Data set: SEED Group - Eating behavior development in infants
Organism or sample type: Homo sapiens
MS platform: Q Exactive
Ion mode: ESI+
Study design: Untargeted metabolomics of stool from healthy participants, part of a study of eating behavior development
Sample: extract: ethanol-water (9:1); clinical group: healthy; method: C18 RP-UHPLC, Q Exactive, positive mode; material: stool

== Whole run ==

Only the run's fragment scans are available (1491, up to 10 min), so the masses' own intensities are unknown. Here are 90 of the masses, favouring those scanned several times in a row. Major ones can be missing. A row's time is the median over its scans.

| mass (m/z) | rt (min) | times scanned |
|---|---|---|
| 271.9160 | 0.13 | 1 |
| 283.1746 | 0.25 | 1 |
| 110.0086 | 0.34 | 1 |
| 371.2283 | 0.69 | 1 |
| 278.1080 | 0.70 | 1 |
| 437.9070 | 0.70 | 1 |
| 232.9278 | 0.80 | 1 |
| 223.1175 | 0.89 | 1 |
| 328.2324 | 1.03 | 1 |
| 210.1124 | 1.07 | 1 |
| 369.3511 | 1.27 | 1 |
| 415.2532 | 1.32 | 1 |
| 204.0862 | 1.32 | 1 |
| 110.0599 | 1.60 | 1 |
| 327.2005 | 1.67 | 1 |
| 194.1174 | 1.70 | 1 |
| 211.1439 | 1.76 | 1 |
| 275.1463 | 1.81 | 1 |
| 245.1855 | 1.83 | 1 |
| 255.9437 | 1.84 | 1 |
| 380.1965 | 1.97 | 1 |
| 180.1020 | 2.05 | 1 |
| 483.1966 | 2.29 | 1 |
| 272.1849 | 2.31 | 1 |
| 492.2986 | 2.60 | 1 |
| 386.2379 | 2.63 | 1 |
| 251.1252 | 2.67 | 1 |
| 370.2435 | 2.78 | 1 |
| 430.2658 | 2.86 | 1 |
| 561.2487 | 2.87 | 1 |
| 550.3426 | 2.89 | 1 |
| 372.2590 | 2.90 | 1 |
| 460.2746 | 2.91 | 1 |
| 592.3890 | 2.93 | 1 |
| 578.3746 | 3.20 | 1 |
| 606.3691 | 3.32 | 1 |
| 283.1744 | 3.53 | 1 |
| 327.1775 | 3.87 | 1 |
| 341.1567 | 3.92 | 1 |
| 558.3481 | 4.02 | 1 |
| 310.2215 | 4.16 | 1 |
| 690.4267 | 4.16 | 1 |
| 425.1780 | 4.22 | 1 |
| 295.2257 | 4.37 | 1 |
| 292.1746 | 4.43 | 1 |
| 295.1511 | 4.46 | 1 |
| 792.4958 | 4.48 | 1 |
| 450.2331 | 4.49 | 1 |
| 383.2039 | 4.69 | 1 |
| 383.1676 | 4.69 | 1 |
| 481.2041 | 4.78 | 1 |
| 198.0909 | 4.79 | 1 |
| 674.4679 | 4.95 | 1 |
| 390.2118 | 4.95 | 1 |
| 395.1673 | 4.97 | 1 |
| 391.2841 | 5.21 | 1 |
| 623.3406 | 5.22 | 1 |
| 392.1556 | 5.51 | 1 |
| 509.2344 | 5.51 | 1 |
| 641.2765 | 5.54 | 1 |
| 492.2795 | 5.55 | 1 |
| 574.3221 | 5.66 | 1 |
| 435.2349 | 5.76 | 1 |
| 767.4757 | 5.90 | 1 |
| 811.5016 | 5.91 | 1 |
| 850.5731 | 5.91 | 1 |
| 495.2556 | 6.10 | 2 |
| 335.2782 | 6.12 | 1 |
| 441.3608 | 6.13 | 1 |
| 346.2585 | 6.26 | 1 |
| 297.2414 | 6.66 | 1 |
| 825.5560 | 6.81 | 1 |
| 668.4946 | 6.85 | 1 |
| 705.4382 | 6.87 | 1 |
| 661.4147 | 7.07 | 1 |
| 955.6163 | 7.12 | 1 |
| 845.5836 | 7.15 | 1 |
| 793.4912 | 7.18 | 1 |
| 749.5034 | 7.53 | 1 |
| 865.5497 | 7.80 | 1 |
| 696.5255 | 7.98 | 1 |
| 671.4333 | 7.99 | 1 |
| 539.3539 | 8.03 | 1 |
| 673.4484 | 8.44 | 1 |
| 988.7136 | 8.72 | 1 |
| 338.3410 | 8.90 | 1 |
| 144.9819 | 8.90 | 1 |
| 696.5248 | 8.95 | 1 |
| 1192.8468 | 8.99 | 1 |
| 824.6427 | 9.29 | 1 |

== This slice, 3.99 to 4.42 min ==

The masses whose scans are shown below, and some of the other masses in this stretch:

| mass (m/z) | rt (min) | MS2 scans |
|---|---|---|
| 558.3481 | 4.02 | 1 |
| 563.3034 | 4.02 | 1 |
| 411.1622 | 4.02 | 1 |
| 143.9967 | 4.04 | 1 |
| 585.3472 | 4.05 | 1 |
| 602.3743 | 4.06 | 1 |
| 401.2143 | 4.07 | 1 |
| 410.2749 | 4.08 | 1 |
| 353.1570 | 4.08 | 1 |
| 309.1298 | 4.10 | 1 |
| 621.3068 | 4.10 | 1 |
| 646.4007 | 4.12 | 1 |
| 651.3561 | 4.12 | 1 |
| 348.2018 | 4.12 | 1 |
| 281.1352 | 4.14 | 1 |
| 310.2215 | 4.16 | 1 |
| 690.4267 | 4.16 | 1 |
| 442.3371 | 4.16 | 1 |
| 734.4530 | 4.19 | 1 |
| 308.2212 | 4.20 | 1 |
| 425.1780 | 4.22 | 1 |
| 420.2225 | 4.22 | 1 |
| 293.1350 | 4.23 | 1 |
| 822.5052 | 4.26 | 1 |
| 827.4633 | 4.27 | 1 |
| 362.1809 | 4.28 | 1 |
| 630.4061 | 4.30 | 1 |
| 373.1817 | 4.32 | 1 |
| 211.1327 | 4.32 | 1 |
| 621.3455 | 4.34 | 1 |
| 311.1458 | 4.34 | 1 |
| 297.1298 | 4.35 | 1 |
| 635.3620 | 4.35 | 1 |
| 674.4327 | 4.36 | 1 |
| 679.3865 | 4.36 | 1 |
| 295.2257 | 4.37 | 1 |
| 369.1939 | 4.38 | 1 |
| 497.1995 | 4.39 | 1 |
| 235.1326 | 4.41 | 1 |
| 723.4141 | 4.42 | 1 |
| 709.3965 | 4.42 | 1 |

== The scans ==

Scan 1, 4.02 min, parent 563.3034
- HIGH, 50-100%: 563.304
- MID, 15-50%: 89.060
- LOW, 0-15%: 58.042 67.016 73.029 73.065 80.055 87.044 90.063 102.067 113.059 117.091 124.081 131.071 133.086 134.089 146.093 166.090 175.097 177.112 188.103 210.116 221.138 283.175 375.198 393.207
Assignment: C25H48NaO12+; most likely C25H48O12 as [M+Na]+. No structure assigned. This ion alone may not settle the call.

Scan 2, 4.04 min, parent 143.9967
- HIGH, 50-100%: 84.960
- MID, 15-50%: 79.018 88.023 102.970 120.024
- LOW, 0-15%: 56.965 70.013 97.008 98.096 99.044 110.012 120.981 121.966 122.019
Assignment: Reads as inorganic or metal-containing ion. This scan alone may not settle the call.

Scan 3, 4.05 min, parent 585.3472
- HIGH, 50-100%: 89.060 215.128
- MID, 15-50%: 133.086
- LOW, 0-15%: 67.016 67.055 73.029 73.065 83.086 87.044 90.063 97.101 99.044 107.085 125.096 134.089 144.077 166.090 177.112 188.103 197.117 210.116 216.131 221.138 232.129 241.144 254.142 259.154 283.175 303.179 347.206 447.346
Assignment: Fragments: 259.154 C13H23O5+, 215.128 C11H19O4+, 177.112 C8H17O4+, 89.060 C4H9O2+. Composition C27H53O13+; not identified further.

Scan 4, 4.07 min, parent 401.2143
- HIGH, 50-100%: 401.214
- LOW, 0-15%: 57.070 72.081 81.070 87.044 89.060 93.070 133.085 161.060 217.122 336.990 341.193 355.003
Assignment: Small ions: 89.060 C4H9O2+, 57.070 C4H9+. Candidate ion formulas, none certain: C24H33O3S+ 0.27. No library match.

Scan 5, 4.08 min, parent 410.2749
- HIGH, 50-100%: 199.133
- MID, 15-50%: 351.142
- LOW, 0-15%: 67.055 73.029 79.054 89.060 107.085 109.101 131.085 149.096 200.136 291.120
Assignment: C19H40NO8+; most likely C19H36O8 as [M+NH4]+. No structure assigned. Likely class: Fatty Acyls.
Chance of each structure for C19H36O8 [M+NH4]+:
O=CCCCCCCCC(=O)OCCOCCOCCOCCOCCO (in silico) (6%)
COC(=O)CCCCCCCCC(=O)OCCOCCOCCOCCO (in silico) (4%)
O=C(O)CCCCCCCCCC(=O)OCCOCCOCCOCCO (in silico) (3%)
none of these (87%)

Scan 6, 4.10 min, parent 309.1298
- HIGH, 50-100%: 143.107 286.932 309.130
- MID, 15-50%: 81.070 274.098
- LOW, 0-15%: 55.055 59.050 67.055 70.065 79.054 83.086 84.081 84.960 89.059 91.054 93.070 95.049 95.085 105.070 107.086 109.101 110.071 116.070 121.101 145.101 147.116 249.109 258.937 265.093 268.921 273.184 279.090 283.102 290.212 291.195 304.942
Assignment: Precursor loses C2H4O2 to 249.109. Small ions: 95.085 C7H11+, 93.070 C7H9+, 81.070 C6H9+, 70.065 C4H8N+, 55.055 C4H7+. No formula scored well. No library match.

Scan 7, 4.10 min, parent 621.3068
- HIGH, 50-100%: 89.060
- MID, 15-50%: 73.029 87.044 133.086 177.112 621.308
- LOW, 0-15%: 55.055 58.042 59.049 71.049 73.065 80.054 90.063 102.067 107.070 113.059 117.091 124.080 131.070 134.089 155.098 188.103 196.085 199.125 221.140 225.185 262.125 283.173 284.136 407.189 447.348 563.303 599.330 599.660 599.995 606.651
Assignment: C27H50NaO14+; most likely C27H50O14 as [M+Na]+. No structure assigned. This ion alone may not settle the call.

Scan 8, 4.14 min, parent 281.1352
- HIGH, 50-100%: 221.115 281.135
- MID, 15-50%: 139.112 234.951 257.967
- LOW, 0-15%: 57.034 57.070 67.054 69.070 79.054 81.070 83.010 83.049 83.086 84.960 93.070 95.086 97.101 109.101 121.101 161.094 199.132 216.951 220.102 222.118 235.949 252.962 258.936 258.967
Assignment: Reads as metal adduct ion.

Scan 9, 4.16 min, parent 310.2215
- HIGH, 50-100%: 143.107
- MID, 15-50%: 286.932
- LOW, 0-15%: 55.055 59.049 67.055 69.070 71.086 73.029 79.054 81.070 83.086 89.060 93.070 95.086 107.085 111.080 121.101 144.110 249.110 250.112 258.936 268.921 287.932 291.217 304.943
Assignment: Ion formula probably C14H32NO6+. The call may need more than this one scan.

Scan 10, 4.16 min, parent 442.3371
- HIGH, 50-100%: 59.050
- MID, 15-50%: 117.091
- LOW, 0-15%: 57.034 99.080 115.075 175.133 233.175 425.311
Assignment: Peaks explained: 175.133 C9H19O3+, 117.091 C6H13O2+, 59.050 C3H7O+. [M+NH4]+ of C21H44O8, probably PPG (7), CC(O)COC(C)COC(C)COC(C)COC(C)COC(C)COC(C)CO. Likely class: Organooxygen compounds.
Chance of each structure for C21H44O8 [M+NH4]+:
PPG (7), CC(O)COC(C)COC(C)COC(C)COC(C)COC(C)COC(C)CO (86%)
CC(O)COCC(C)OCC(C)OCC(C)OCC(C)OCC(C)OCC(C)O (3%)
none of these (11%)

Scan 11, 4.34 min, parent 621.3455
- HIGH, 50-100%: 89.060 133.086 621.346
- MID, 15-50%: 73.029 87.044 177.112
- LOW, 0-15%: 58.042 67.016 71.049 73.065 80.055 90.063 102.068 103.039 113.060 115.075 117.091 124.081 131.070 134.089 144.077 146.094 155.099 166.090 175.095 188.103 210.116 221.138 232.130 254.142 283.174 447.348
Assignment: Ion formula probably C28H54NaO13+. This ion alone may not settle the call.

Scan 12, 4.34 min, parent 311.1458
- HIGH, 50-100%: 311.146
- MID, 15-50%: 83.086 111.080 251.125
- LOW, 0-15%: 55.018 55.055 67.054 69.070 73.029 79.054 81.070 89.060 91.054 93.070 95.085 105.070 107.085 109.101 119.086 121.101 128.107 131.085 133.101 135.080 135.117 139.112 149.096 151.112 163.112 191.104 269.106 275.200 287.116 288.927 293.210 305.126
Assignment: Precursor loses C2H4O2 to 251.125. Assigned ions: 251.125 C12H20NaO4+, 111.080 C7H11O+, 83.086 C6H11+, 55.055 C4H7+. C14H24NaO6+; most likely C14H24O6 as [M+Na]+. No structure assigned.

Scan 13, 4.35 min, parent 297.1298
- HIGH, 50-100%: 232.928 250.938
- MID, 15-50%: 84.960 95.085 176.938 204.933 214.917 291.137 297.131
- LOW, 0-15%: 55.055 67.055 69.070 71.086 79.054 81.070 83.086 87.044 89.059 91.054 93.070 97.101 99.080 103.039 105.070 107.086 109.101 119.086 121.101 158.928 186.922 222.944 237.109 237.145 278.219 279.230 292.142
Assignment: Precursor loses C2H4O2 to 237.109. Ion formula probably C13H22NaO6+. This scan alone may not settle the call. Much of the strong signal is not assigned to this ion.

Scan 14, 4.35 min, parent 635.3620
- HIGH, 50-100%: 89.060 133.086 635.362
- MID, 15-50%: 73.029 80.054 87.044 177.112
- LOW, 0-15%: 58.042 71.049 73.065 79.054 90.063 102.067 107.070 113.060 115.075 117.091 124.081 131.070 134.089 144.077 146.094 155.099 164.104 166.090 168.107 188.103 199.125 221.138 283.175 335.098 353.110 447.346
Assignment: Small ions: 89.060 C4H9O2+, 87.044 C4H7O2+, 73.065 C4H9O+, 73.029 C3H5O2+. No formula scored well. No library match.

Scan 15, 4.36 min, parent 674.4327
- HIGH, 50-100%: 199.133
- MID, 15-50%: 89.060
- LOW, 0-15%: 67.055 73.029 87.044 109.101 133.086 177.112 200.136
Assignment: Fragments: 199.133 C11H19O3+, 109.101 C8H13+, 89.060 C4H9O2+, 67.055 C5H7+. C31H64NO14+; most likely C31H60O14 as [M+NH4]+. No structure assigned.

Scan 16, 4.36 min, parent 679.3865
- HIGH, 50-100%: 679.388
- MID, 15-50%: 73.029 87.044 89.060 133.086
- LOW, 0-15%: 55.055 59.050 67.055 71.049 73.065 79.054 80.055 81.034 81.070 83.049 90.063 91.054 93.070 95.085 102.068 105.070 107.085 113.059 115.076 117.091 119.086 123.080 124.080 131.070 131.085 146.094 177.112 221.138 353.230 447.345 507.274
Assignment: Comes out with scan 15, and the two masses fit one molecule, C31H60O14, as [M+NH4]+ there and [M+Na]+ here. The ion is then C31H60NaO14+.

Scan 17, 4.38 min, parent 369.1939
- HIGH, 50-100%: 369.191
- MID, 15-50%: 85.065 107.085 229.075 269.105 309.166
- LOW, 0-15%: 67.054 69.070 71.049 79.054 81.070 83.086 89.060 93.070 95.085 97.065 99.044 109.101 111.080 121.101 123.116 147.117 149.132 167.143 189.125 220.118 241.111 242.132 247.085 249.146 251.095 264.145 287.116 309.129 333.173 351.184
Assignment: Precursor loses H2O to 351.184, 2 H2O to 333.173. Small ions: 149.132 C11H17+, 107.085 C8H11+, 93.070 C7H9+, 81.070 C6H9+, 79.054 C6H7+. No formula scored well. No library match.

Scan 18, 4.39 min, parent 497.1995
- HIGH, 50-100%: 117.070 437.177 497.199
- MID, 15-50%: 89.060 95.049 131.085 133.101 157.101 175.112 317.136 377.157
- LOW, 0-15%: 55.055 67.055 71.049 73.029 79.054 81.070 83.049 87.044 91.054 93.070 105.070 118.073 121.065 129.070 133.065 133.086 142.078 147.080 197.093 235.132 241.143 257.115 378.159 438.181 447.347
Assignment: Precursor loses C2H4O2 to 437.177, C6H12O6 to 317.136. Fragments: 437.177 C20H30NaO9+, 175.112 C12H15O+, 117.070 C9H9+. C22H34NaO11+; most likely C22H34O11 as [M+Na]+. No structure assigned.

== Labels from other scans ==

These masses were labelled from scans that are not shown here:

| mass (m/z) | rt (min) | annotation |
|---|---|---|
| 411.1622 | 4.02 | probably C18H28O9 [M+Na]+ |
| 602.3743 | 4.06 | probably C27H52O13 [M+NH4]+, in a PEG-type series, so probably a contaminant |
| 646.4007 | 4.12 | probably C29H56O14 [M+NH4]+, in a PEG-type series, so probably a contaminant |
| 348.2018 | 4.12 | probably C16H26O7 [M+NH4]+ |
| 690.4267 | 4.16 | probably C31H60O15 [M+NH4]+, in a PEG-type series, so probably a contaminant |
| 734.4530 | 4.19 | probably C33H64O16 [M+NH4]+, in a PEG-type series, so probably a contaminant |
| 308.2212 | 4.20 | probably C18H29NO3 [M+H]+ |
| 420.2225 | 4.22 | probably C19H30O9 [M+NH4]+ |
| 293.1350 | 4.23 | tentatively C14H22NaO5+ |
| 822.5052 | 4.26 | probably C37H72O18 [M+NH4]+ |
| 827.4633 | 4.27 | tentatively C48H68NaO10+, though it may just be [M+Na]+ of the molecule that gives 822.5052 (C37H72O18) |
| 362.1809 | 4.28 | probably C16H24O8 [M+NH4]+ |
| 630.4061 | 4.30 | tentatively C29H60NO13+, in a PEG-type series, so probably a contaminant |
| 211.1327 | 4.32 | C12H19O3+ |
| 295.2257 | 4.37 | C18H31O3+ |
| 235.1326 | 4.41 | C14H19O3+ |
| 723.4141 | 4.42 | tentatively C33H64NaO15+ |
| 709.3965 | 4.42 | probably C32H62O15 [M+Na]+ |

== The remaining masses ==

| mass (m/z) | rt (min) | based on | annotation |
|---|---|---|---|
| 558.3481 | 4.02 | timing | probably [M+NH4]+ of the molecule that gives 563.3034 (C25H48O12) |
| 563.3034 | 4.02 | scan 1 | probably C25H48O12 [M+Na]+ |
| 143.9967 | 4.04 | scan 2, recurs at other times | probably an inorganic or metal-containing ion (perhaps background, or a peak's tail) |
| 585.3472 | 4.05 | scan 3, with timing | probably [M+H]+ of the molecule that gives 602.3743 (C27H52O13), in a PEG-type series, so probably a contaminant |
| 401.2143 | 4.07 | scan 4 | no label |
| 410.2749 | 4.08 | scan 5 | probably C19H36O8 [M+NH4]+ |
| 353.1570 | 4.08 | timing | probably [M+Na]+ of the molecule that gives 348.2018 (C16H26O7) |
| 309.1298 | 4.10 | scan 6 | no label |
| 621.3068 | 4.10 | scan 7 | probably C27H50O14 [M+Na]+ |
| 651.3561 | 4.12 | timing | probably [M+Na]+ of the molecule that gives 646.4007 (C29H56O14), in a PEG-type series, so probably a contaminant |
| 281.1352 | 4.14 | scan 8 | probably a metal adduct ion |
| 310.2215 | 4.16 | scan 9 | tentatively C14H32NO6+ |
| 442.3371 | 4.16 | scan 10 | likely PPG (7), C21H44O8 [M+NH4]+, usually a lab contaminant |
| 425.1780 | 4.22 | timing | probably [M+Na]+ of the molecule that gives 420.2225 (C19H30O9) |
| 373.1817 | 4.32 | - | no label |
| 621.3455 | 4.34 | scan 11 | tentatively C28H54NaO13+ |
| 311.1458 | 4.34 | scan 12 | probably C14H24O6 [M+Na]+ |
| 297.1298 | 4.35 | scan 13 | tentatively C13H22NaO6+ (the spectrum may be mixed) |
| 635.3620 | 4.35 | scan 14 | no label |
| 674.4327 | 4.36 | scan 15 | probably C31H60O14 [M+NH4]+, in a PEG-type series, so probably a contaminant |
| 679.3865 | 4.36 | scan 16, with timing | probably [M+Na]+ of the molecule that gives 674.4327 (C31H60O14), in a PEG-type series, so probably a contaminant |
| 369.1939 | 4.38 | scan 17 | no label |
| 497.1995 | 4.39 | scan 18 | probably C22H34O11 [M+Na]+ |

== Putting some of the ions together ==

- At 4.02 min, 2 masses probably come from one molecule, C25H48O12: 563.3034 [M+Na]+ and 558.3481 [M+NH4]+.
- At 4.06 min, 2 masses probably come from one molecule, C27H52O13, in a PEG-type series, so probably a contaminant: 602.3743 [M+NH4]+ and 585.3472 [M+H]+.
- At 4.12 min, 2 masses probably come from one molecule, C29H56O14, in a PEG-type series, so probably a contaminant: 646.4007 [M+NH4]+ and 651.3561 [M+Na]+.
- At 4.12 min, 2 masses probably come from one molecule, C16H26O7: 348.2018 [M+NH4]+ and 353.1570 [M+Na]+.
- At 4.22 min, 2 masses probably come from one molecule, C19H30O9: 420.2225 [M+NH4]+ and 425.1780 [M+Na]+.
- At 4.36 min, 2 masses probably come from one molecule, C31H60O14, in a PEG-type series, so probably a contaminant: 674.4327 [M+NH4]+ and 679.3865 [M+Na]+.